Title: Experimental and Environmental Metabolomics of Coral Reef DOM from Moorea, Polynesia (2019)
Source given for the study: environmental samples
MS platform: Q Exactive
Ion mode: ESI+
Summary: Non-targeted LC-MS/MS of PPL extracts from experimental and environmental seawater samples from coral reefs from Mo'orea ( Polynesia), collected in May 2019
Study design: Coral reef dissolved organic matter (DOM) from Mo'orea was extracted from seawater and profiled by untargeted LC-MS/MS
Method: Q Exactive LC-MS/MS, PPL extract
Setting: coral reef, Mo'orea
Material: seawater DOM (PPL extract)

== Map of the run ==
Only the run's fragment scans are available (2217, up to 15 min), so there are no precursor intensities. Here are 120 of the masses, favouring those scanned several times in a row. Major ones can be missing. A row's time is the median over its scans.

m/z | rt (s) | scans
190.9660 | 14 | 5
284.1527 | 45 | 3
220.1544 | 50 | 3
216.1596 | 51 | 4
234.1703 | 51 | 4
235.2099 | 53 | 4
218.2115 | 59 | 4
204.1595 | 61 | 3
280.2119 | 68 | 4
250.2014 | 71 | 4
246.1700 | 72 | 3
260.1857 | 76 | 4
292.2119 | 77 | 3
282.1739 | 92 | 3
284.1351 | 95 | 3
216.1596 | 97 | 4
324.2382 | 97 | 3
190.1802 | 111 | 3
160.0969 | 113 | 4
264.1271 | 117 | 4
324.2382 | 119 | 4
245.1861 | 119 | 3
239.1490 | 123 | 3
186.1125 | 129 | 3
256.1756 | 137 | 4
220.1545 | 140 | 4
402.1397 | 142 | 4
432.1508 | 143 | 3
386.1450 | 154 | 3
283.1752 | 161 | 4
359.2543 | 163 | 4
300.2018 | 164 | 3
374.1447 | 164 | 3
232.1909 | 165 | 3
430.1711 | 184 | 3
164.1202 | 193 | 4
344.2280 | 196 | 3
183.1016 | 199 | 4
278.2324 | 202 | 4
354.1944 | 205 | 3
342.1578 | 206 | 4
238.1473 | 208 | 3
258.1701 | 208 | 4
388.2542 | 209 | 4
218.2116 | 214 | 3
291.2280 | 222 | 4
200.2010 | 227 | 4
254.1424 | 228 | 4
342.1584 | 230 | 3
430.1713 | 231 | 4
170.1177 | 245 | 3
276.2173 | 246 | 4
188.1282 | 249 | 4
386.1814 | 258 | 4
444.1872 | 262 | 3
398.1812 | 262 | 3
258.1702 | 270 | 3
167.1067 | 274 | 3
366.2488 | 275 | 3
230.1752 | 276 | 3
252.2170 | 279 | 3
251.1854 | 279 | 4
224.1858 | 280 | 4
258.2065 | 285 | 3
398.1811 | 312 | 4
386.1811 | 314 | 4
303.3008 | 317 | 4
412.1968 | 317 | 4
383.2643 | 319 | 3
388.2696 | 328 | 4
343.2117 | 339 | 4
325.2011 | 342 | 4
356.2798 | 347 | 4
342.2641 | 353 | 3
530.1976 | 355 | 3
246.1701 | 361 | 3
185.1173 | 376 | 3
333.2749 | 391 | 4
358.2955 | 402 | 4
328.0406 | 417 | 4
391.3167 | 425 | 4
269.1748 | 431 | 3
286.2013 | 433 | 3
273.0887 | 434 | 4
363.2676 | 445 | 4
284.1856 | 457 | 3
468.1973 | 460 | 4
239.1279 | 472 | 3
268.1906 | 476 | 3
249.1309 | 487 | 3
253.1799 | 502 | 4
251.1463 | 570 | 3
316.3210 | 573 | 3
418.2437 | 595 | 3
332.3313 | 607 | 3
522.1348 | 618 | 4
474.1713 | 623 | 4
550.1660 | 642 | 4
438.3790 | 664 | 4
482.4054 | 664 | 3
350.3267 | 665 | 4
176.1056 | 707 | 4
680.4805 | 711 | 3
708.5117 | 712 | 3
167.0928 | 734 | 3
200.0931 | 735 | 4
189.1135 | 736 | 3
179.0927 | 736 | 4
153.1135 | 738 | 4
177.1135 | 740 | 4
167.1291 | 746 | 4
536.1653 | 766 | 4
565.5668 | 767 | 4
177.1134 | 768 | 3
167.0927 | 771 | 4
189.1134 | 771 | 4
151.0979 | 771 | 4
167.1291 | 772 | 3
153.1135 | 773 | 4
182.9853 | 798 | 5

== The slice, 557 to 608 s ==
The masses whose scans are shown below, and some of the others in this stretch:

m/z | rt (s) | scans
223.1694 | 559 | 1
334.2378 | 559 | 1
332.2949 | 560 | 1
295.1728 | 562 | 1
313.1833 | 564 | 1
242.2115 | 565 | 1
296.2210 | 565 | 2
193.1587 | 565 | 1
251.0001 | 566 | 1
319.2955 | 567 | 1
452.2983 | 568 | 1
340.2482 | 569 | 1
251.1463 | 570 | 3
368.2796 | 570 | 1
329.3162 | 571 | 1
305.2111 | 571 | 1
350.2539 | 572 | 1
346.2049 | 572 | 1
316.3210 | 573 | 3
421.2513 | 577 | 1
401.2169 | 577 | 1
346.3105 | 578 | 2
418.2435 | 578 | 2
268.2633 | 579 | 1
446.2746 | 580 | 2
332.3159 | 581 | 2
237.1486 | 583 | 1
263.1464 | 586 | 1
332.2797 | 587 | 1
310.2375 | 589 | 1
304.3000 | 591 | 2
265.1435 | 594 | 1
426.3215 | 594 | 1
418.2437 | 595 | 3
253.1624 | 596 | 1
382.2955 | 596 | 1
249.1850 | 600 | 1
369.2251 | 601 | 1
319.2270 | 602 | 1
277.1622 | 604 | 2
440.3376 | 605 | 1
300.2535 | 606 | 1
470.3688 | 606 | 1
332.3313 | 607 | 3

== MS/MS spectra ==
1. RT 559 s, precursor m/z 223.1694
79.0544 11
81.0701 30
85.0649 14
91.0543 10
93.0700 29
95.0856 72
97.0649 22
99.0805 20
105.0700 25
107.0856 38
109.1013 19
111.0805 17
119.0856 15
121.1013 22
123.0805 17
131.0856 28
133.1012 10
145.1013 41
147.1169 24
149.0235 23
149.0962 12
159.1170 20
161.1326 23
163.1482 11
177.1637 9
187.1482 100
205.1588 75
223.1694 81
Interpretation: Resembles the [M+H-H2O]+ spectrum of 5-hydroxyculmorin (CC1(C)C(O)CCC2(C)C3C(O)CC2(C)C(O)C31, m/z 237.1849); the precursor differs by -CH2. That gives C14H23O2+.
Peaks:
m/z 79.0544 C6H7+
m/z 81.0701 C6H9+
m/z 85.0649 C5H9O+
m/z 91.0543 C7H7+
m/z 93.0700 C7H9+
m/z 95.0856 C7H11+
m/z 97.0649 C6H9O+
m/z 99.0805 C6H11O+
m/z 105.0700 C8H9+
m/z 107.0856 C8H11+
m/z 109.1013 C8H13+
m/z 111.0805 C7H11O+
m/z 119.0856 C9H11+
m/z 121.1013 C9H13+
m/z 123.0805 C8H11O+
m/z 133.1012 C10H13+
m/z 145.1013 C11H13+
m/z 147.1169 C11H15+
m/z 149.0962 C10H13O+
m/z 159.1170 C12H15+
m/z 161.1326 C12H17+
m/z 163.1482 C12H19+
m/z 177.1637 C13H21+
m/z 187.1482 C14H19+
m/z 205.1588 C14H21O+
m/z 223.1694 C14H23O2+ precursor

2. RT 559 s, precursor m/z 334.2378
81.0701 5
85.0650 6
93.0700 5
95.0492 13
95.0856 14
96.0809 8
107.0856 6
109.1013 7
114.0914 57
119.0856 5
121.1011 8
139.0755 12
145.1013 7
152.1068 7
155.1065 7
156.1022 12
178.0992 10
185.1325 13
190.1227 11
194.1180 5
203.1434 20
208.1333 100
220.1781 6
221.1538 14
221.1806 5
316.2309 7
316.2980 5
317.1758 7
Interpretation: The ion is C20H32NO3+.
Peaks:
m/z 81.0701 C6H9+
m/z 85.0650 C5H9O+
m/z 93.0700 C7H9+
m/z 95.0492 C6H7O+
m/z 95.0856 C7H11+
m/z 96.0809 C6H10N+
m/z 107.0856 C8H11+
m/z 109.1013 C8H13+
m/z 114.0914 C6H12NO+
m/z 119.0856 C9H11+
m/z 121.1011 C9H13+
m/z 139.0755 C8H11O2+
m/z 145.1013 C11H13+
m/z 152.1068 C9H14NO+
m/z 155.1065 C9H15O2+
m/z 156.1022 C8H14NO2+
m/z 185.1325 C14H17+
m/z 190.1227 C12H16NO+
m/z 194.1180 C11H16NO2+
m/z 203.1434 C14H19O+
m/z 208.1333 C12H18NO2+
m/z 221.1538 C14H21O2+

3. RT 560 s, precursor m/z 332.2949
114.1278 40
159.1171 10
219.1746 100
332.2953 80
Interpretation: The ion is C22H38NO+.
Peaks:
m/z 114.1278 C7H16N+
m/z 159.1171 C12H15+
m/z 219.1746 C15H23O+
m/z 332.2953 C22H38NO+ precursor

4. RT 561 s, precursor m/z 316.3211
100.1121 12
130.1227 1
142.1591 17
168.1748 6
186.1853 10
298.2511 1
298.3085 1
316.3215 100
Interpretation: C19H42NO2+; most likely C19H41NO2 as [M+H]+. No structure assigned.
Possible structures for C19H41NO2 [M+H]+ (probability):
1-(dibutylamino)-3-octoxypropan-2-ol, CCCCCCCCOCC(O)CN(CCCC)CCCC 41%
something else 59%
Peaks:
m/z 100.1121 C6H14N+
m/z 130.1227 C7H16NO+
m/z 142.1591 C9H20N+
m/z 168.1748 C11H22N+
m/z 186.1853 C11H24NO+
m/z 316.3215 C19H42NO2+ precursor

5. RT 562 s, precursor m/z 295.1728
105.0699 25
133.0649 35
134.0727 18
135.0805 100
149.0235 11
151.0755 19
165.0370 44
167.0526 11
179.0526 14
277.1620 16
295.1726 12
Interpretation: Ion formula probably C17H27O2S+.
Peaks:
m/z 105.0699 C8H9+
m/z 133.0649 C9H9O+
m/z 134.0727 C9H10O+•
m/z 135.0805 C9H11O+
m/z 151.0755 C9H11O2+
m/z 165.0370 C9H9OS+
m/z 167.0526 C9H11OS+
m/z 179.0526 C10H11OS+
m/z 277.1620 C17H25OS+
m/z 295.1726 C17H27O2S+ precursor

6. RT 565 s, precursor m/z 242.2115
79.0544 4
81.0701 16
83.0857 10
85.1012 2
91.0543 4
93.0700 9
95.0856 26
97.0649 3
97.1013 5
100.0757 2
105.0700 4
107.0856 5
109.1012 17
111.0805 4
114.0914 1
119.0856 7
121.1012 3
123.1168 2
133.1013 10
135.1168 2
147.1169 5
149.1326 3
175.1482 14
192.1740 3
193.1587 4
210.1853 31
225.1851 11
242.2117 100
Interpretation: The ion is C14H28NO2+.
Peaks:
m/z 79.0544 C6H7+
m/z 81.0701 C6H9+
m/z 83.0857 C6H11+
m/z 85.1012 C6H13+
m/z 91.0543 C7H7+
m/z 93.0700 C7H9+
m/z 95.0856 C7H11+
m/z 97.0649 C6H9O+
m/z 97.1013 C7H13+
m/z 100.0757 C5H10NO+
m/z 105.0700 C8H9+
m/z 107.0856 C8H11+
m/z 109.1012 C8H13+
m/z 111.0805 C7H11O+
m/z 114.0914 C6H12NO+
m/z 119.0856 C9H11+
m/z 121.1012 C9H13+
m/z 123.1168 C9H15+
m/z 133.1013 C10H13+
m/z 147.1169 C11H15+
m/z 149.1326 C11H17+
m/z 175.1482 C13H19+
m/z 192.1740 C13H22N+
m/z 193.1587 C13H21O+
m/z 210.1853 C13H24NO+
m/z 225.1851 C14H25O2+
m/z 242.2117 C14H28NO2+ precursor

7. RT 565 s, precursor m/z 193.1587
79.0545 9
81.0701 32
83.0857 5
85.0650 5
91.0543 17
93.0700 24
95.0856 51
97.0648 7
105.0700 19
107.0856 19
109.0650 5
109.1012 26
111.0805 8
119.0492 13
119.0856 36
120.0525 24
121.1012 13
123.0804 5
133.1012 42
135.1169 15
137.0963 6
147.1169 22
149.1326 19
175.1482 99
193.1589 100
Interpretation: The ion is C13H21O+. Possibly formed in the source.
Peaks:
m/z 79.0545 C6H7+
m/z 81.0701 C6H9+
m/z 83.0857 C6H11+
m/z 85.0650 C5H9O+
m/z 91.0543 C7H7+
m/z 93.0700 C7H9+
m/z 95.0856 C7H11+
m/z 97.0648 C6H9O+
m/z 105.0700 C8H9+
m/z 107.0856 C8H11+
m/z 109.0650 C7H9O+
m/z 109.1012 C8H13+
m/z 111.0805 C7H11O+
m/z 119.0856 C9H11+
m/z 121.1012 C9H13+
m/z 123.0804 C8H11O+
m/z 133.1012 C10H13+
m/z 135.1169 C10H15+
m/z 137.0963 C9H13O+
m/z 147.1169 C11H15+
m/z 149.1326 C11H17+
m/z 175.1482 C13H19+
m/z 193.1589 C13H21O+ precursor

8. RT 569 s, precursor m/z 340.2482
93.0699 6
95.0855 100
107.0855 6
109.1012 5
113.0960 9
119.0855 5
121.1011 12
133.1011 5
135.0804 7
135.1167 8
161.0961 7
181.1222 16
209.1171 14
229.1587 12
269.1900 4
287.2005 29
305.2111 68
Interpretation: The ion is C19H34NO4+.
Peaks:
m/z 93.0699 C7H9+
m/z 95.0855 C7H11+
m/z 107.0855 C8H11+
m/z 109.1012 C8H13+
m/z 113.0960 C7H13O+
m/z 119.0855 C9H11+
m/z 121.1011 C9H13+
m/z 133.1011 C10H13+
m/z 135.0804 C9H11O+
m/z 135.1167 C10H15+
m/z 161.0961 C11H13O+
m/z 181.1222 C11H17O2+
m/z 209.1171 C12H17O3+
m/z 229.1587 C16H21O+
m/z 269.1900 C19H25O+
m/z 287.2005 C19H27O2+
m/z 305.2111 C19H29O3+

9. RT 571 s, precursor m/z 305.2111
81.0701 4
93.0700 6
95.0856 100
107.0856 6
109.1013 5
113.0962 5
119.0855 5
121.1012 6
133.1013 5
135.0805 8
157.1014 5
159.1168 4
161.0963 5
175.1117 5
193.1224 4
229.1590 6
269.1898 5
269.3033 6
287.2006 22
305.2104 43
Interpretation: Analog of Isopetasol (CC(C)=C1CC2(C)C(=CC1=O)CCC(O)C2C); mass difference +70.0419, +C4H6O. So [M+H]+ of C19H28O3. The formula is firmer than the structure.
Peaks:
m/z 81.0701 C6H9+
m/z 93.0700 C7H9+
m/z 95.0856 C7H11+
m/z 107.0856 C8H11+
m/z 109.1013 C8H13+
m/z 113.0962 C7H13O+
m/z 119.0855 C9H11+
m/z 121.1012 C9H13+
m/z 133.1013 C10H13+
m/z 135.0805 C9H11O+
m/z 157.1014 C12H13+
m/z 159.1168 C12H15+
m/z 161.0963 C11H13O+
m/z 175.1117 C12H15O+
m/z 193.1224 C12H17O2+
m/z 229.1590 C16H21O+
m/z 269.1898 C19H25O+
m/z 287.2006 C19H27O2+
m/z 305.2104 C19H29O3+ precursor

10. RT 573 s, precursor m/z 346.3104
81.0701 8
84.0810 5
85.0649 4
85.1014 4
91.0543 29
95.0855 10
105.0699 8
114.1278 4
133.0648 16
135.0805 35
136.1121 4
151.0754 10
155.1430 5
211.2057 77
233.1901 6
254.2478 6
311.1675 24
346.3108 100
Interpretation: Ion formula probably C23H40NO+.
Peaks:
m/z 81.0701 C6H9+
m/z 84.0810 C5H10N+
m/z 85.0649 C5H9O+
m/z 85.1014 C6H13+
m/z 91.0543 C7H7+
m/z 95.0855 C7H11+
m/z 105.0699 C8H9+
m/z 114.1278 C7H16N+
m/z 133.0648 C9H9O+
m/z 135.0805 C9H11O+
m/z 136.1121 C9H14N+
m/z 155.1430 C10H19O+
m/z 211.2057 C14H27O+
m/z 233.1901 C16H25O+
m/z 254.2478 C16H32NO+
m/z 346.3108 C23H40NO+ precursor

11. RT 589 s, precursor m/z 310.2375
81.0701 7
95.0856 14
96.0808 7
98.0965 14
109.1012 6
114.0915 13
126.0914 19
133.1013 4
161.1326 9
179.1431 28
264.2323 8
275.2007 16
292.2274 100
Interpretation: The ion is C18H32NO3+.
Peaks:
m/z 81.0701 C6H9+
m/z 95.0856 C7H11+
m/z 96.0808 C6H10N+
m/z 98.0965 C6H12N+
m/z 109.1012 C8H13+
m/z 114.0915 C6H12NO+
m/z 126.0914 C7H12NO+
m/z 133.1013 C10H13+
m/z 161.1326 C12H17+
m/z 179.1431 C12H19O+
m/z 264.2323 C17H30NO+
m/z 275.2007 C18H27O2+
m/z 292.2274 C18H30NO2+

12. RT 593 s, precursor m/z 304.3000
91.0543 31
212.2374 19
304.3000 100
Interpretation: The ion is C21H38N+. Class: Benzene and substituted derivatives.
Peaks:
m/z 91.0543 C7H7+
m/z 212.2374 C14H30N+
m/z 304.3000 C21H38N+ precursor

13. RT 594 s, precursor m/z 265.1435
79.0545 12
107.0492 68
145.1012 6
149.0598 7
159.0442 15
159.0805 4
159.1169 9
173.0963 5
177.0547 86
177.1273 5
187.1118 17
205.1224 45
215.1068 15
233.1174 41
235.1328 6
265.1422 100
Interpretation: The ion is C15H21O4+.
Peaks:
m/z 79.0545 C6H7+
m/z 107.0492 C7H7O+
m/z 145.1012 C11H13+
m/z 149.0598 C9H9O2+
m/z 159.0805 C11H11O+
m/z 159.1169 C12H15+
m/z 173.0963 C12H13O+
m/z 177.0547 C10H9O3+
m/z 177.1273 C12H17O+
m/z 187.1118 C13H15O+
m/z 205.1224 C13H17O2+
m/z 215.1068 C14H15O2+
m/z 233.1174 C14H17O3+
m/z 235.1328 C14H19O3+
m/z 265.1422 C15H21O4+ precursor

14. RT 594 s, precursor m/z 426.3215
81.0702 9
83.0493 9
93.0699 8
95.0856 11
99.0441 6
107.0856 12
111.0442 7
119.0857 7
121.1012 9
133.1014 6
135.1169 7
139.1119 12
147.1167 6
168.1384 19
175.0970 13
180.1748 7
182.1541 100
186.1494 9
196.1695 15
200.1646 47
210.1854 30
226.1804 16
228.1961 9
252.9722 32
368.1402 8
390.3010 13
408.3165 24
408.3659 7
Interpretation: The ion is C24H44NO5+.
Peaks:
m/z 81.0702 C6H9+
m/z 83.0493 C5H7O+
m/z 93.0699 C7H9+
m/z 95.0856 C7H11+
m/z 99.0441 C5H7O2+
m/z 107.0856 C8H11+
m/z 111.0442 C6H7O2+
m/z 119.0857 C9H11+
m/z 121.1012 C9H13+
m/z 133.1014 C10H13+
m/z 135.1169 C10H15+
m/z 139.1119 C9H15O+
m/z 147.1167 C11H15+
m/z 168.1384 C10H18NO+
m/z 175.0970 C8H15O4+
m/z 180.1748 C12H22N+
m/z 182.1541 C11H20NO+
m/z 186.1494 C10H20NO2+
m/z 196.1695 C12H22NO+
m/z 200.1646 C11H22NO2+
m/z 210.1854 C13H24NO+
m/z 226.1804 C13H24NO2+
m/z 228.1961 C13H26NO2+
m/z 390.3010 C24H40NO3+

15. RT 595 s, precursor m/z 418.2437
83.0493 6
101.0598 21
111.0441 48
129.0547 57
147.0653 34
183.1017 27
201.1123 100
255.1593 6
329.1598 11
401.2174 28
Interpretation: Tentative: (AA-BD)2 cylic (C20H32O8, [M+NH4]+), O=C1CCCCC(=O)OCCCCOC(=O)CCCCC(=O)OCCCCO1, or a close isomer.
Peaks:
m/z 83.0493 C5H7O+
m/z 101.0598 C5H9O2+
m/z 111.0441 C6H7O2+
m/z 129.0547 C6H9O3+
m/z 147.0653 C6H11O4+
m/z 183.1017 C10H15O3+
m/z 201.1123 C10H17O4+
m/z 255.1593 C14H23O4+
m/z 401.2174 C20H33O8+

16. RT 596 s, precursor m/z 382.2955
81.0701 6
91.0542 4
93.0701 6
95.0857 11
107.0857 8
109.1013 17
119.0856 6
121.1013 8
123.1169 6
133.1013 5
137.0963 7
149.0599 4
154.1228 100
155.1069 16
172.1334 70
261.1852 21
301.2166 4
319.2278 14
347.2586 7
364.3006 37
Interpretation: The ion is C22H40NO4+.
Peaks:
m/z 81.0701 C6H9+
m/z 91.0542 C7H7+
m/z 93.0701 C7H9+
m/z 95.0857 C7H11+
m/z 107.0857 C8H11+
m/z 109.1013 C8H13+
m/z 119.0856 C9H11+
m/z 121.1013 C9H13+
m/z 123.1169 C9H15+
m/z 133.1013 C10H13+
m/z 137.0963 C9H13O+
m/z 149.0599 C9H9O2+
m/z 154.1228 C9H16NO+
m/z 155.1069 C9H15O2+
m/z 172.1334 C9H18NO2+
m/z 301.2166 C20H29O2+
m/z 319.2278 C20H31O3+
m/z 347.2586 C22H35O3+

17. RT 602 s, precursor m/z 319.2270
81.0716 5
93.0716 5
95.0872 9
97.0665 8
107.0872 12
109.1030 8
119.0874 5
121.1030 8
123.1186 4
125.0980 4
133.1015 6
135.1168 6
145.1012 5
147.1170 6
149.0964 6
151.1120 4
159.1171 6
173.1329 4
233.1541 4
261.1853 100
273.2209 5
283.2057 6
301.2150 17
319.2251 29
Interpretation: The ion is C20H31O3+.
Peaks:
m/z 133.1015 C10H13+
m/z 135.1168 C10H15+
m/z 145.1012 C11H13+
m/z 147.1170 C11H15+
m/z 149.0964 C10H13O+
m/z 151.1120 C10H15O+
m/z 159.1171 C12H15+
m/z 173.1329 C13H17+
m/z 233.1541 C15H21O2+
m/z 261.1853 C17H25O2+
m/z 273.2209 C19H29O+
m/z 283.2057 C20H27O+
m/z 319.2251 C20H31O3+ precursor

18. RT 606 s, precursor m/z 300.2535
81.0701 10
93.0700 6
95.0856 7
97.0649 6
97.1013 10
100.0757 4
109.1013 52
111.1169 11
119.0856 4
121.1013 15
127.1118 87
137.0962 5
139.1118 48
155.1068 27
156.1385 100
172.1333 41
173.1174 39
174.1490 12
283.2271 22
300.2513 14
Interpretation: The ion is C17H34NO3+.
Peaks:
m/z 81.0701 C6H9+
m/z 93.0700 C7H9+
m/z 95.0856 C7H11+
m/z 97.0649 C6H9O+
m/z 97.1013 C7H13+
m/z 100.0757 C5H10NO+
m/z 109.1013 C8H13+
m/z 111.1169 C8H15+
m/z 119.0856 C9H11+
m/z 121.1013 C9H13+
m/z 127.1118 C8H15O+
m/z 137.0962 C9H13O+
m/z 139.1118 C9H15O+
m/z 155.1068 C9H15O2+
m/z 156.1385 C9H18NO+
m/z 172.1333 C9H18NO2+
m/z 173.1174 C9H17O3+
m/z 174.1490 C9H20NO2+
m/z 283.2271 C17H31O3+
m/z 300.2513 C17H34NO3+ precursor

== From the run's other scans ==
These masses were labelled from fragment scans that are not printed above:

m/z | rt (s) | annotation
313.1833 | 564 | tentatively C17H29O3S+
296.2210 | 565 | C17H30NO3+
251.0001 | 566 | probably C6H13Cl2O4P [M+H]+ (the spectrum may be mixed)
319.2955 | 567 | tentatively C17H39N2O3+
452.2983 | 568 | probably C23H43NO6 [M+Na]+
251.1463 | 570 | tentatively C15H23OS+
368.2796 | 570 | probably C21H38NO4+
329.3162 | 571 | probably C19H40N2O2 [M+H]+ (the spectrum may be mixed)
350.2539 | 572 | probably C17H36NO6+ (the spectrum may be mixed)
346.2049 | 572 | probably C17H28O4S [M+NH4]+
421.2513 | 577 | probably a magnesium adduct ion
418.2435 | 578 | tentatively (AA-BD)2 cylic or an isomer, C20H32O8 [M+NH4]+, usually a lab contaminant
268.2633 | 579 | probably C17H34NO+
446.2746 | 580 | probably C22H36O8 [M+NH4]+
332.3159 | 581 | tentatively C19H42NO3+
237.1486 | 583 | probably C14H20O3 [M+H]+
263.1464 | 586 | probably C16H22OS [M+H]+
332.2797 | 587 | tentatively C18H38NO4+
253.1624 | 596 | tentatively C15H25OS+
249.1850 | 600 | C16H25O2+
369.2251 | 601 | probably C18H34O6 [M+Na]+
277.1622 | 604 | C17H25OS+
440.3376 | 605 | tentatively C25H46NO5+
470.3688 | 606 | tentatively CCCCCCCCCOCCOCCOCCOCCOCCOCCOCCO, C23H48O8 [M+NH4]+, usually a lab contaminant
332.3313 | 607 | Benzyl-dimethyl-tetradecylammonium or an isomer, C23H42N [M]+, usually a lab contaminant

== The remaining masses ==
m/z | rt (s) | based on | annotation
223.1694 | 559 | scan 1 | C14H23O2+
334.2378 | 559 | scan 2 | C20H32NO3+
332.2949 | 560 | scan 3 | C22H38NO+
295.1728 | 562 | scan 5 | tentatively C17H27O2S+
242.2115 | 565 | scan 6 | C14H28NO2+
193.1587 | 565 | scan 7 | C13H21O+
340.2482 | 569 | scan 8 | C19H34NO4+
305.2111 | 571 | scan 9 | probably C19H28O3 [M+H]+
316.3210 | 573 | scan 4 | probably C19H41NO2 [M+H]+
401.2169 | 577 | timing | probably [M+H]+ of the molecule that gives 418.2435 (tentatively (AA-BD)2 cylic or an isomer), usually a lab contaminant
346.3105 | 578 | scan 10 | tentatively C23H40NO+
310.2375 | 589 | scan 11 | C18H32NO3+
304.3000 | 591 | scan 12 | C21H38N+
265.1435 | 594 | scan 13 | C15H21O4+
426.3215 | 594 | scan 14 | C24H44NO5+
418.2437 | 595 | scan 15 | tentatively (AA-BD)2 cylic or an isomer, C20H32O8 [M+NH4]+, usually a lab contaminant
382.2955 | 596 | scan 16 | C22H40NO4+
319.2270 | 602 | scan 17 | C20H31O3+
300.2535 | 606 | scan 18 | C17H34NO3+

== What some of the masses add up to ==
- At 578 s, 2 masses probably come from one molecule, tentatively (AA-BD)2 cylic or an isomer (C20H32O8), usually a lab contaminant: 418.2435 [M+NH4]+ and 401.2169 [M+H]+.